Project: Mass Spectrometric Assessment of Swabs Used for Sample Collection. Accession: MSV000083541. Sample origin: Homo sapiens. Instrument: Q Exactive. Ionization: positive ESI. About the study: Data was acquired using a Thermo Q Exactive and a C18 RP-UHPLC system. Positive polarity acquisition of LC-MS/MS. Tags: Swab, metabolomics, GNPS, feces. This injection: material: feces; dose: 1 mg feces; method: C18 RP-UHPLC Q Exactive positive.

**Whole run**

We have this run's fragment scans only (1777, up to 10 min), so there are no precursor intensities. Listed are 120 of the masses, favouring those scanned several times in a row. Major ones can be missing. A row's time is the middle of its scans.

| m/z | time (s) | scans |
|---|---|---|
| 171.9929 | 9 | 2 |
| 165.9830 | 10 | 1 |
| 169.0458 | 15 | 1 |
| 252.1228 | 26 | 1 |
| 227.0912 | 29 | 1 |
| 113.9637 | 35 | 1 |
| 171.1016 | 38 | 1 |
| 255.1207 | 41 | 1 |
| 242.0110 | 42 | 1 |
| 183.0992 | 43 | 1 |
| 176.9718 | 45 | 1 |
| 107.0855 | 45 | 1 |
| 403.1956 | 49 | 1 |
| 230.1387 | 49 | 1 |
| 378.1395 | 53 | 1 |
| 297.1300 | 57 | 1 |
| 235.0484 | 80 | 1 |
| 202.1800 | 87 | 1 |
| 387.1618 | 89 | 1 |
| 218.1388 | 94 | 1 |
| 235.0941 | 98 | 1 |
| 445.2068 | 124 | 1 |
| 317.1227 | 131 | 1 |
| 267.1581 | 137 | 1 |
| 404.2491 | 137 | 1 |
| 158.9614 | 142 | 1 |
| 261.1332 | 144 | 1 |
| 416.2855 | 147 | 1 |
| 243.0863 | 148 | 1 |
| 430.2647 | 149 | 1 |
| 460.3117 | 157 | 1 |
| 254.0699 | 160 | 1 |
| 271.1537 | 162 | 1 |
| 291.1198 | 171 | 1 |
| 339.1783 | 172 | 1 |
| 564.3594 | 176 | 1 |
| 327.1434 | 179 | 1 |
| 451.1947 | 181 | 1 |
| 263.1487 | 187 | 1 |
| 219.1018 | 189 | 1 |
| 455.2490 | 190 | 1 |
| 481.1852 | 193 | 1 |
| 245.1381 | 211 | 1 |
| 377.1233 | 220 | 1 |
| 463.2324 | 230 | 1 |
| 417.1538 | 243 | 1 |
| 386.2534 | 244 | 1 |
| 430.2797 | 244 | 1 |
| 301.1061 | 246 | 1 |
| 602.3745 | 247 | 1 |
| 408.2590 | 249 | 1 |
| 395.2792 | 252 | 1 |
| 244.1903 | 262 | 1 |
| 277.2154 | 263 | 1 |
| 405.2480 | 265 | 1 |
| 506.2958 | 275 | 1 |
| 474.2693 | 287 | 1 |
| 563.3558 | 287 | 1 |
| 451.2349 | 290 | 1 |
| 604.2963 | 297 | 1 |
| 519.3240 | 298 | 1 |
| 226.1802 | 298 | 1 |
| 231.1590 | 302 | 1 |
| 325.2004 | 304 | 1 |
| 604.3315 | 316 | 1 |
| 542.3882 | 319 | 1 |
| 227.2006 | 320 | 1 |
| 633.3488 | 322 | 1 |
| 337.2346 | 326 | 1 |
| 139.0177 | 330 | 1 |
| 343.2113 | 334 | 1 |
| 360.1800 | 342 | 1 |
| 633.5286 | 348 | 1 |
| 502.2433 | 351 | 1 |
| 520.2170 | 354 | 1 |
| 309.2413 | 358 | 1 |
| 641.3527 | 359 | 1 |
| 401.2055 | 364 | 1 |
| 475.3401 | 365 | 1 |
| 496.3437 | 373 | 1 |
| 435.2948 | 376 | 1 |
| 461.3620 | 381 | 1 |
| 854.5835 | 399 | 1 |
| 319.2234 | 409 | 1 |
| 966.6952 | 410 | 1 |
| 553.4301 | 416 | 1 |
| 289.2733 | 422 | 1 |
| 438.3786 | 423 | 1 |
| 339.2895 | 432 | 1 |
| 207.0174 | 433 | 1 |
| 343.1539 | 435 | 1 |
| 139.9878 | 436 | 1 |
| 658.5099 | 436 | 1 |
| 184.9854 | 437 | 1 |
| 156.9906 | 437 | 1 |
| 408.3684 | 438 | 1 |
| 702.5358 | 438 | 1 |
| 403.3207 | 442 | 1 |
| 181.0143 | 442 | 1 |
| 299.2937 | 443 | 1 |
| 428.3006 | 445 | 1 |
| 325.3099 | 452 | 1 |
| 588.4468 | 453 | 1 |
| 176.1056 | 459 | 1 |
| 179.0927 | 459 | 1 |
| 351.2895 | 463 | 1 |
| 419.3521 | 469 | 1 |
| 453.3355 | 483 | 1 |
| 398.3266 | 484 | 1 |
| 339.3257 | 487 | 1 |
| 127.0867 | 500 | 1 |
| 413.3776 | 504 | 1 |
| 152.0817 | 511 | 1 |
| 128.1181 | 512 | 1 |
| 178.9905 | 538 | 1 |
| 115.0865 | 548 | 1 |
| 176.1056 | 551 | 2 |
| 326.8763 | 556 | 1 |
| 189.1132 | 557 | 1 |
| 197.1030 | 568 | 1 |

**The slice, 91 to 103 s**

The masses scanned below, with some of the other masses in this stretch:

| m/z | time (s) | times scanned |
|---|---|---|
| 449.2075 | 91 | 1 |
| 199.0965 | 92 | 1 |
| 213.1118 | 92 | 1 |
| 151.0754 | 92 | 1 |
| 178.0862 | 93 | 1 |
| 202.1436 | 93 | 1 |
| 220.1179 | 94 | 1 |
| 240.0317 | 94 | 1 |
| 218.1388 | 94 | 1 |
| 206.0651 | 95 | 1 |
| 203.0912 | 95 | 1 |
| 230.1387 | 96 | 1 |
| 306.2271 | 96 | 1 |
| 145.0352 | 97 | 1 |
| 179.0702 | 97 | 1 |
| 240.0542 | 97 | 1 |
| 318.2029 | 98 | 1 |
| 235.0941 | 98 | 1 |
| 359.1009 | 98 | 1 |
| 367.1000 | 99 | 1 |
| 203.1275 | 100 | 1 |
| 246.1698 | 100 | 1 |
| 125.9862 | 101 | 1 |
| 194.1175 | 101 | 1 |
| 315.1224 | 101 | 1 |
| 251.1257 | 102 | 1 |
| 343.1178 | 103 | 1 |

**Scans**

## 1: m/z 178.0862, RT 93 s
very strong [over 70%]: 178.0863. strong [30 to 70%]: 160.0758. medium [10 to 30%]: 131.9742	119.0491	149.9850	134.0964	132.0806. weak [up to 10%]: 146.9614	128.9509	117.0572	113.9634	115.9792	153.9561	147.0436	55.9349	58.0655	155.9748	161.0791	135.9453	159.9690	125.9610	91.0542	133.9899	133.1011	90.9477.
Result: Likely formula C10H11NO2 ([M+H]+, ion C10H12NO2+). A better scan would help confirm this.
Assigned peaks:
178.0863 = precursor
160.0758 = C10H10NO+ (H2O lost)
147.0436 = C9H7O2+ (CH5N lost)
134.0964 = C9H12N+ (CO2 lost)
132.0806 = C9H10N+ (CH2O2 lost)
119.0491 = C8H7O+ (C2H5NO lost)
91.0542 = C7H7+ (C3H5NO2 lost)
58.0655 = C3H8N+
Structure candidates for C10H11NO2 [M+H]+, most likely first:
CN1CC23CC1C=CC2=CC(=O)O3 0.06
3-(methylaminomethyl)-3H-2-benzofuran-1-one, CNCC1OC(=O)c2ccccc21 0.06
none of these 0.88

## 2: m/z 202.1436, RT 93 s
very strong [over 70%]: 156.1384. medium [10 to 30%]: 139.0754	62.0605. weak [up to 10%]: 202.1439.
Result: Likely formula C10H19NO3 ([M+H]+, ion C10H20NO3+).
Assigned peaks:
202.1439 = precursor
156.1384 = C9H18NO+ (CH2O2 lost)
139.0754 = C8H11O2+
62.0605 = C2H8NO+

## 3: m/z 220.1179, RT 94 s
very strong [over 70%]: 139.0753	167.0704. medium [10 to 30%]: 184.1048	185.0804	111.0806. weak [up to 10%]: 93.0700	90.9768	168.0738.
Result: Likely formula C9H14O5 ([M+NH4]+, ion C9H18NO5+).
Assigned peaks:
185.0804 = C9H13O4+ (H2O + NH3 lost)
167.0704 = C9H11O3+ (2 H2O + NH3 lost)
139.0753 = C8H11O2+
111.0806 = C7H11O+
93.0700 = C7H9+
Structure candidates for C9H14O5 [M+NH4]+, most likely first:
4-oxononanedioic acid, O=C(O)CCCCC(=O)CCC(=O)O 0.11
5-oxononanedioic acid, O=C(O)CCCC(=O)CCCC(=O)O 0.05
none of these 0.84

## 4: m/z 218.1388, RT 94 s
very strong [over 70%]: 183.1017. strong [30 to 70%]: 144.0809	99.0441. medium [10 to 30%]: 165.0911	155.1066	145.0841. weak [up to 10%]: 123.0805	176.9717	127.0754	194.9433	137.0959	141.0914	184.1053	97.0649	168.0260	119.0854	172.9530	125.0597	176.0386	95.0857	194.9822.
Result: Likely formula C10H16O4 ([M+NH4]+, ion C10H20NO4+).
Assigned peaks:
183.1017 = C10H15O3+ (H2O + NH3 lost)
165.0911 = C10H13O2+ (2 H2O + NH3 lost)
155.1066 = C9H15O2+ (CH5NO2 lost)
141.0914 = C8H13O2+ (C2H7NO2 lost)
137.0959 = C9H13O+
127.0754 = C7H11O2+ (C3H9NO2 lost)
125.0597 = C7H9O2+
123.0805 = C8H11O+
119.0854 = C9H11+
99.0441 = C5H7O2+
97.0649 = C6H9O+
95.0857 = C7H11+
Structure candidates for C10H16O4 [M+NH4]+, most likely first:
6,9-dioxo-decanoic acid, CC(=O)CCC(=O)CCCCC(=O)O 0.17
none of these 0.83

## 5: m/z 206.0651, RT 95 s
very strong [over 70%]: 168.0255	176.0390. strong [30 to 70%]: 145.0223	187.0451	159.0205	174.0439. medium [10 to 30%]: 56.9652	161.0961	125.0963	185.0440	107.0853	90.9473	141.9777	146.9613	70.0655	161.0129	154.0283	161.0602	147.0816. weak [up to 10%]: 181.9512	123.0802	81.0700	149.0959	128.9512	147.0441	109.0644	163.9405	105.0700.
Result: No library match. No confident formula. By mass alone: 107.0853 C8H11+, 105.0700 C8H9+, 81.0700 C6H9+, 70.0655 C4H8N+.

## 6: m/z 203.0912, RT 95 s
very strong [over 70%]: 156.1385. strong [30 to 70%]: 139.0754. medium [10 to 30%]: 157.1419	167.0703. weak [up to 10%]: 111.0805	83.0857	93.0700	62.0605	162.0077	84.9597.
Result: Composition C9H15O5+; not identified further. Another ion of the same compound would help confirm this. Much of the strong signal is not assigned to this ion.

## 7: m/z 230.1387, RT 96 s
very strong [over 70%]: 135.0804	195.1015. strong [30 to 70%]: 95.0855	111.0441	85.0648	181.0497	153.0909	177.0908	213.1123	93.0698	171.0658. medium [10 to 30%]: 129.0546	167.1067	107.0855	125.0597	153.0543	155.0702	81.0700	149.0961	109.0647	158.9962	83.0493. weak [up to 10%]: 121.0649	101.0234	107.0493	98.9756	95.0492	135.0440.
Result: Likely formula C11H16O4 ([M+NH4]+, ion C11H20NO4+).
Assigned peaks:
213.1123 = C11H17O4+ (NH3 lost)
195.1015 = C11H15O3+ (H2O + NH3 lost)
177.0908 = C11H13O2+ (2 H2O + NH3 lost)
171.0658 = C8H11O4+ (C3H9N lost)
167.1067 = C10H15O2+ (CH5NO2 lost)
155.0702 = C8H11O3+ (C3H9NO lost)
153.0909 = C9H13O2+ (C2H7NO2 lost)
153.0543 = C8H9O3+
149.0961 = C10H13O+
135.0804 = C9H11O+
135.0440 = C8H7O2+
129.0546 = C6H9O3+
125.0597 = C7H9O2+
121.0649 = C8H9O+
111.0441 = C6H7O2+
109.0647 = C7H9O+
107.0855 = C8H11+
107.0493 = C7H7O+
101.0234 = C4H5O3+
95.0855 = C7H11+
95.0492 = C6H7O+
93.0698 = C7H9+
85.0648 = C5H9O+
83.0493 = C5H7O+
81.0700 = C6H9+

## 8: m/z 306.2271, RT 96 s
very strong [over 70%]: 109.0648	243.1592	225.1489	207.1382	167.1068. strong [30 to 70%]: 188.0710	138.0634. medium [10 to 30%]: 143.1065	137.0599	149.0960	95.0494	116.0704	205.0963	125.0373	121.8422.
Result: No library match. Candidate ion formulas, none certain: C15H32NO5+, score 0.80. If C15H32NO5+: assigned product ions: 243.1592 C13H23O4+, 225.1489 C13H21O3+, 207.1382 C13H19O2+, 167.1068 C10H15O2+, 149.0960 C10H13O+, 143.1065 C8H15O2+, 137.0599 C8H9O2+, 116.0704 C5H10NO2+, 109.0648 C7H9O+, 95.0494 C6H7O+.

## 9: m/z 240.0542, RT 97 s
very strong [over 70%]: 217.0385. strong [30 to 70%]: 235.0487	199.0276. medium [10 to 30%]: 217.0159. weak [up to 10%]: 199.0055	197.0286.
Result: Likely metal adduct ion.

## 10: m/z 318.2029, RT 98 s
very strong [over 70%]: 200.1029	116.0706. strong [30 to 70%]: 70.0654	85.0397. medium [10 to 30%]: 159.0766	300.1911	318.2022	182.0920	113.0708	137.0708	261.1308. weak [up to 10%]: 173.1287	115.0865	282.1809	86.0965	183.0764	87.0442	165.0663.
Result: Best ion formula, uncertain: C14H28N3O5+.
Assigned peaks:
318.2022 = precursor
300.1911 = C14H26N3O4+ (H2O lost)
282.1809 = C14H24N3O3+ (2 H2O lost)
200.1029 = C8H14N3O3+
173.1287 = C8H17N2O2+
165.0663 = C8H9N2O2+
159.0766 = C6H11N2O3+
137.0708 = C7H9N2O+
116.0706 = C5H10NO2+
115.0865 = C5H11N2O+
113.0708 = C5H9N2O+
86.0965 = C5H12N+
85.0397 = C3H5N2O+
70.0654 = C4H8N+

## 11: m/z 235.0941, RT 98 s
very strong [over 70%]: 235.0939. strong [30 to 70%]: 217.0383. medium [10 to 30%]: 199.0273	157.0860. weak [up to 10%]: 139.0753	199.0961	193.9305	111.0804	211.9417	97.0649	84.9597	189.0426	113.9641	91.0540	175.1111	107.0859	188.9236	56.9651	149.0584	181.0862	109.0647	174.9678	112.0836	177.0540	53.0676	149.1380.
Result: Appears at about the same time as scan 7, and the two masses fit one molecule, C11H16O4, as [M+NH4]+ there and [M+Na]+ here. The ion is then C11H16NaO4+.

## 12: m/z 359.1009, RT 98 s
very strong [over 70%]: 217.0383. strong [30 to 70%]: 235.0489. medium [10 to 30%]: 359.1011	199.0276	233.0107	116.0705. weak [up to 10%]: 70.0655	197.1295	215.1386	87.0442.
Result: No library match. No confident formula. By mass alone: 116.0705 C5H10NO2+, 87.0442 C4H7O2+, 70.0655 C4H8N+.

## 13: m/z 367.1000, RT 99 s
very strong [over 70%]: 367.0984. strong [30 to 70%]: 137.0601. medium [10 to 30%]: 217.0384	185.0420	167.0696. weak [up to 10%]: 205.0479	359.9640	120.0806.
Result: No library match. No confident formula. Precursor loses C6H10O5 to 205.0479. By mass alone: 120.0806 C8H10N+.

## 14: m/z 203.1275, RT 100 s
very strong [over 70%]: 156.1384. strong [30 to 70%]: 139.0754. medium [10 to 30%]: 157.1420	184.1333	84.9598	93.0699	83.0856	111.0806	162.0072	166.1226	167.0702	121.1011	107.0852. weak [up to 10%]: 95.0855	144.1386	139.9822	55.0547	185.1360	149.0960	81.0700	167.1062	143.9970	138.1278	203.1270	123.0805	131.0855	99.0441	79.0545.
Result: Composition C10H19O4+; not identified further. A better scan would help confirm this. Much of the strong signal is not assigned to this ion.

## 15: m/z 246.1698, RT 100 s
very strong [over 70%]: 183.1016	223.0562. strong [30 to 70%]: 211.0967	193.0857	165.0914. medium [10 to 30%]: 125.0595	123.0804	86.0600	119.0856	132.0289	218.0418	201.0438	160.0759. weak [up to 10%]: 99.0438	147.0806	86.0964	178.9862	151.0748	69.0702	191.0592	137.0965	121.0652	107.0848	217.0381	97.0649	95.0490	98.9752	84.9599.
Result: Composition C12H24NO4+; not identified further.
Assigned peaks:
183.1016 = C10H15O3+
165.0914 = C10H13O2+
151.0748 = C9H11O2+
147.0806 = C10H11O+
137.0965 = C9H13O+
125.0595 = C7H9O2+
123.0804 = C8H11O+
121.0652 = C8H9O+
119.0856 = C9H11+
107.0848 = C8H11+
99.0438 = C5H7O2+
97.0649 = C6H9O+
95.0490 = C6H7O+
69.0702 = C5H9+

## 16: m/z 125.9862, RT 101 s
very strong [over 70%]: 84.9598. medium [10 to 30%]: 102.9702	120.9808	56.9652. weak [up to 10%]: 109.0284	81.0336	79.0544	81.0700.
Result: Likely calcium adduct ion: CaC3H4NO2+.

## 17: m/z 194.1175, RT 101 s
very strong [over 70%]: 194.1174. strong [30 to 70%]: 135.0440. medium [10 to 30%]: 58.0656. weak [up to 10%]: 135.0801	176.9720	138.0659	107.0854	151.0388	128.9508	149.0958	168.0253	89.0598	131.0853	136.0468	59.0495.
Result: Likely formula C11H15NO2 ([M+H]+, ion C11H16NO2+).
Assigned peaks:
194.1174 = precursor
149.0958 = C10H13O+ (CH3NO lost)
135.0801 = C9H11O+ (C2H5NO lost)
135.0440 = C8H7O2+ (C3H9N lost)
131.0853 = C10H11+ (CH5NO2 lost)
107.0854 = C8H11+ (C3H5NO2 lost)
59.0495 = C3H7O+
58.0656 = C3H8N+

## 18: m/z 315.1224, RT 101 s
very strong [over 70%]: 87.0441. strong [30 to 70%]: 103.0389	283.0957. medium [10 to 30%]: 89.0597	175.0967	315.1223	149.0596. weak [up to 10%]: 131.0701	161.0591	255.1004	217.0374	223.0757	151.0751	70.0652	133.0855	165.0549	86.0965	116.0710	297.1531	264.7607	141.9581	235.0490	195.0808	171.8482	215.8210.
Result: Best ion formula, uncertain: C18H19O5+.
Assigned peaks:
315.1223 = precursor
283.0957 = C17H15O4+ (CH4O lost)
255.1004 = C16H15O3+ (C2H4O2 lost)
223.0757 = C15H11O2+ (C3H8O3 lost)
195.0808 = C14H11O+
165.0549 = C9H9O3+
161.0591 = C10H9O2+
151.0751 = C9H11O2+
149.0596 = C9H9O2+
131.0701 = C6H11O3+
103.0389 = C4H7O3+
87.0441 = C4H7O2+

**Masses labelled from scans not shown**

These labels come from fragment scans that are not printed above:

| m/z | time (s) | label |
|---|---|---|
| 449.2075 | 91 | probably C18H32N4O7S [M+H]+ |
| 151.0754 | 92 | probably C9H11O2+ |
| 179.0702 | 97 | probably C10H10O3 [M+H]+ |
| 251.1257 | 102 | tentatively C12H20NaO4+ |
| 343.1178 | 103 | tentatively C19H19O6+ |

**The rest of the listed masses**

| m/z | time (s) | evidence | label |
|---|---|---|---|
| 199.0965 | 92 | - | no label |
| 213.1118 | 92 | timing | probably [M+H]+ of the molecule that gives 230.1387 (C11H16O4) |
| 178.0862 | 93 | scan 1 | probably C10H11NO2 [M+H]+ |
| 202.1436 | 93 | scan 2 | probably C10H19NO3 [M+H]+ |
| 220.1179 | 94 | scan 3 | probably C9H14O5 [M+NH4]+ |
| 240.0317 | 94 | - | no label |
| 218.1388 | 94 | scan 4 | probably C10H16O4 [M+NH4]+ |
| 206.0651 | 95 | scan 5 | no label |
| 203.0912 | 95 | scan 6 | probably C9H15O5+ (the spectrum may be mixed) |
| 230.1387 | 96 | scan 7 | probably C11H16O4 [M+NH4]+ |
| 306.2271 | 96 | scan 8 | no label |
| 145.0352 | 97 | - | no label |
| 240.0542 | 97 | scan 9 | probably a metal adduct ion |
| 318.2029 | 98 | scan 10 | tentatively C14H28N3O5+ |
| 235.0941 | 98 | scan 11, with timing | probably [M+Na]+ of the molecule that gives 230.1387 (C11H16O4) |
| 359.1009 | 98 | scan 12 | no label |
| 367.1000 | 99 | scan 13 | no label |
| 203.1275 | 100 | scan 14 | probably C10H19O4+ (the spectrum may be mixed) |
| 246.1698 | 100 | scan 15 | C12H24NO4+ |
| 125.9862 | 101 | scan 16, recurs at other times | probably a calcium adduct ion (perhaps background, or a peak's tail) |
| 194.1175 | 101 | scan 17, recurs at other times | probably C11H15NO2 [M+H]+ (perhaps background, or a peak's tail) |
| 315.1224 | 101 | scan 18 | tentatively C18H19O5+ |

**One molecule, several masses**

- At 96 s, 3 masses probably come from one molecule, C11H16O4: 230.1387 [M+NH4]+, 213.1118 [M+H]+ and 235.0941 [M+Na]+.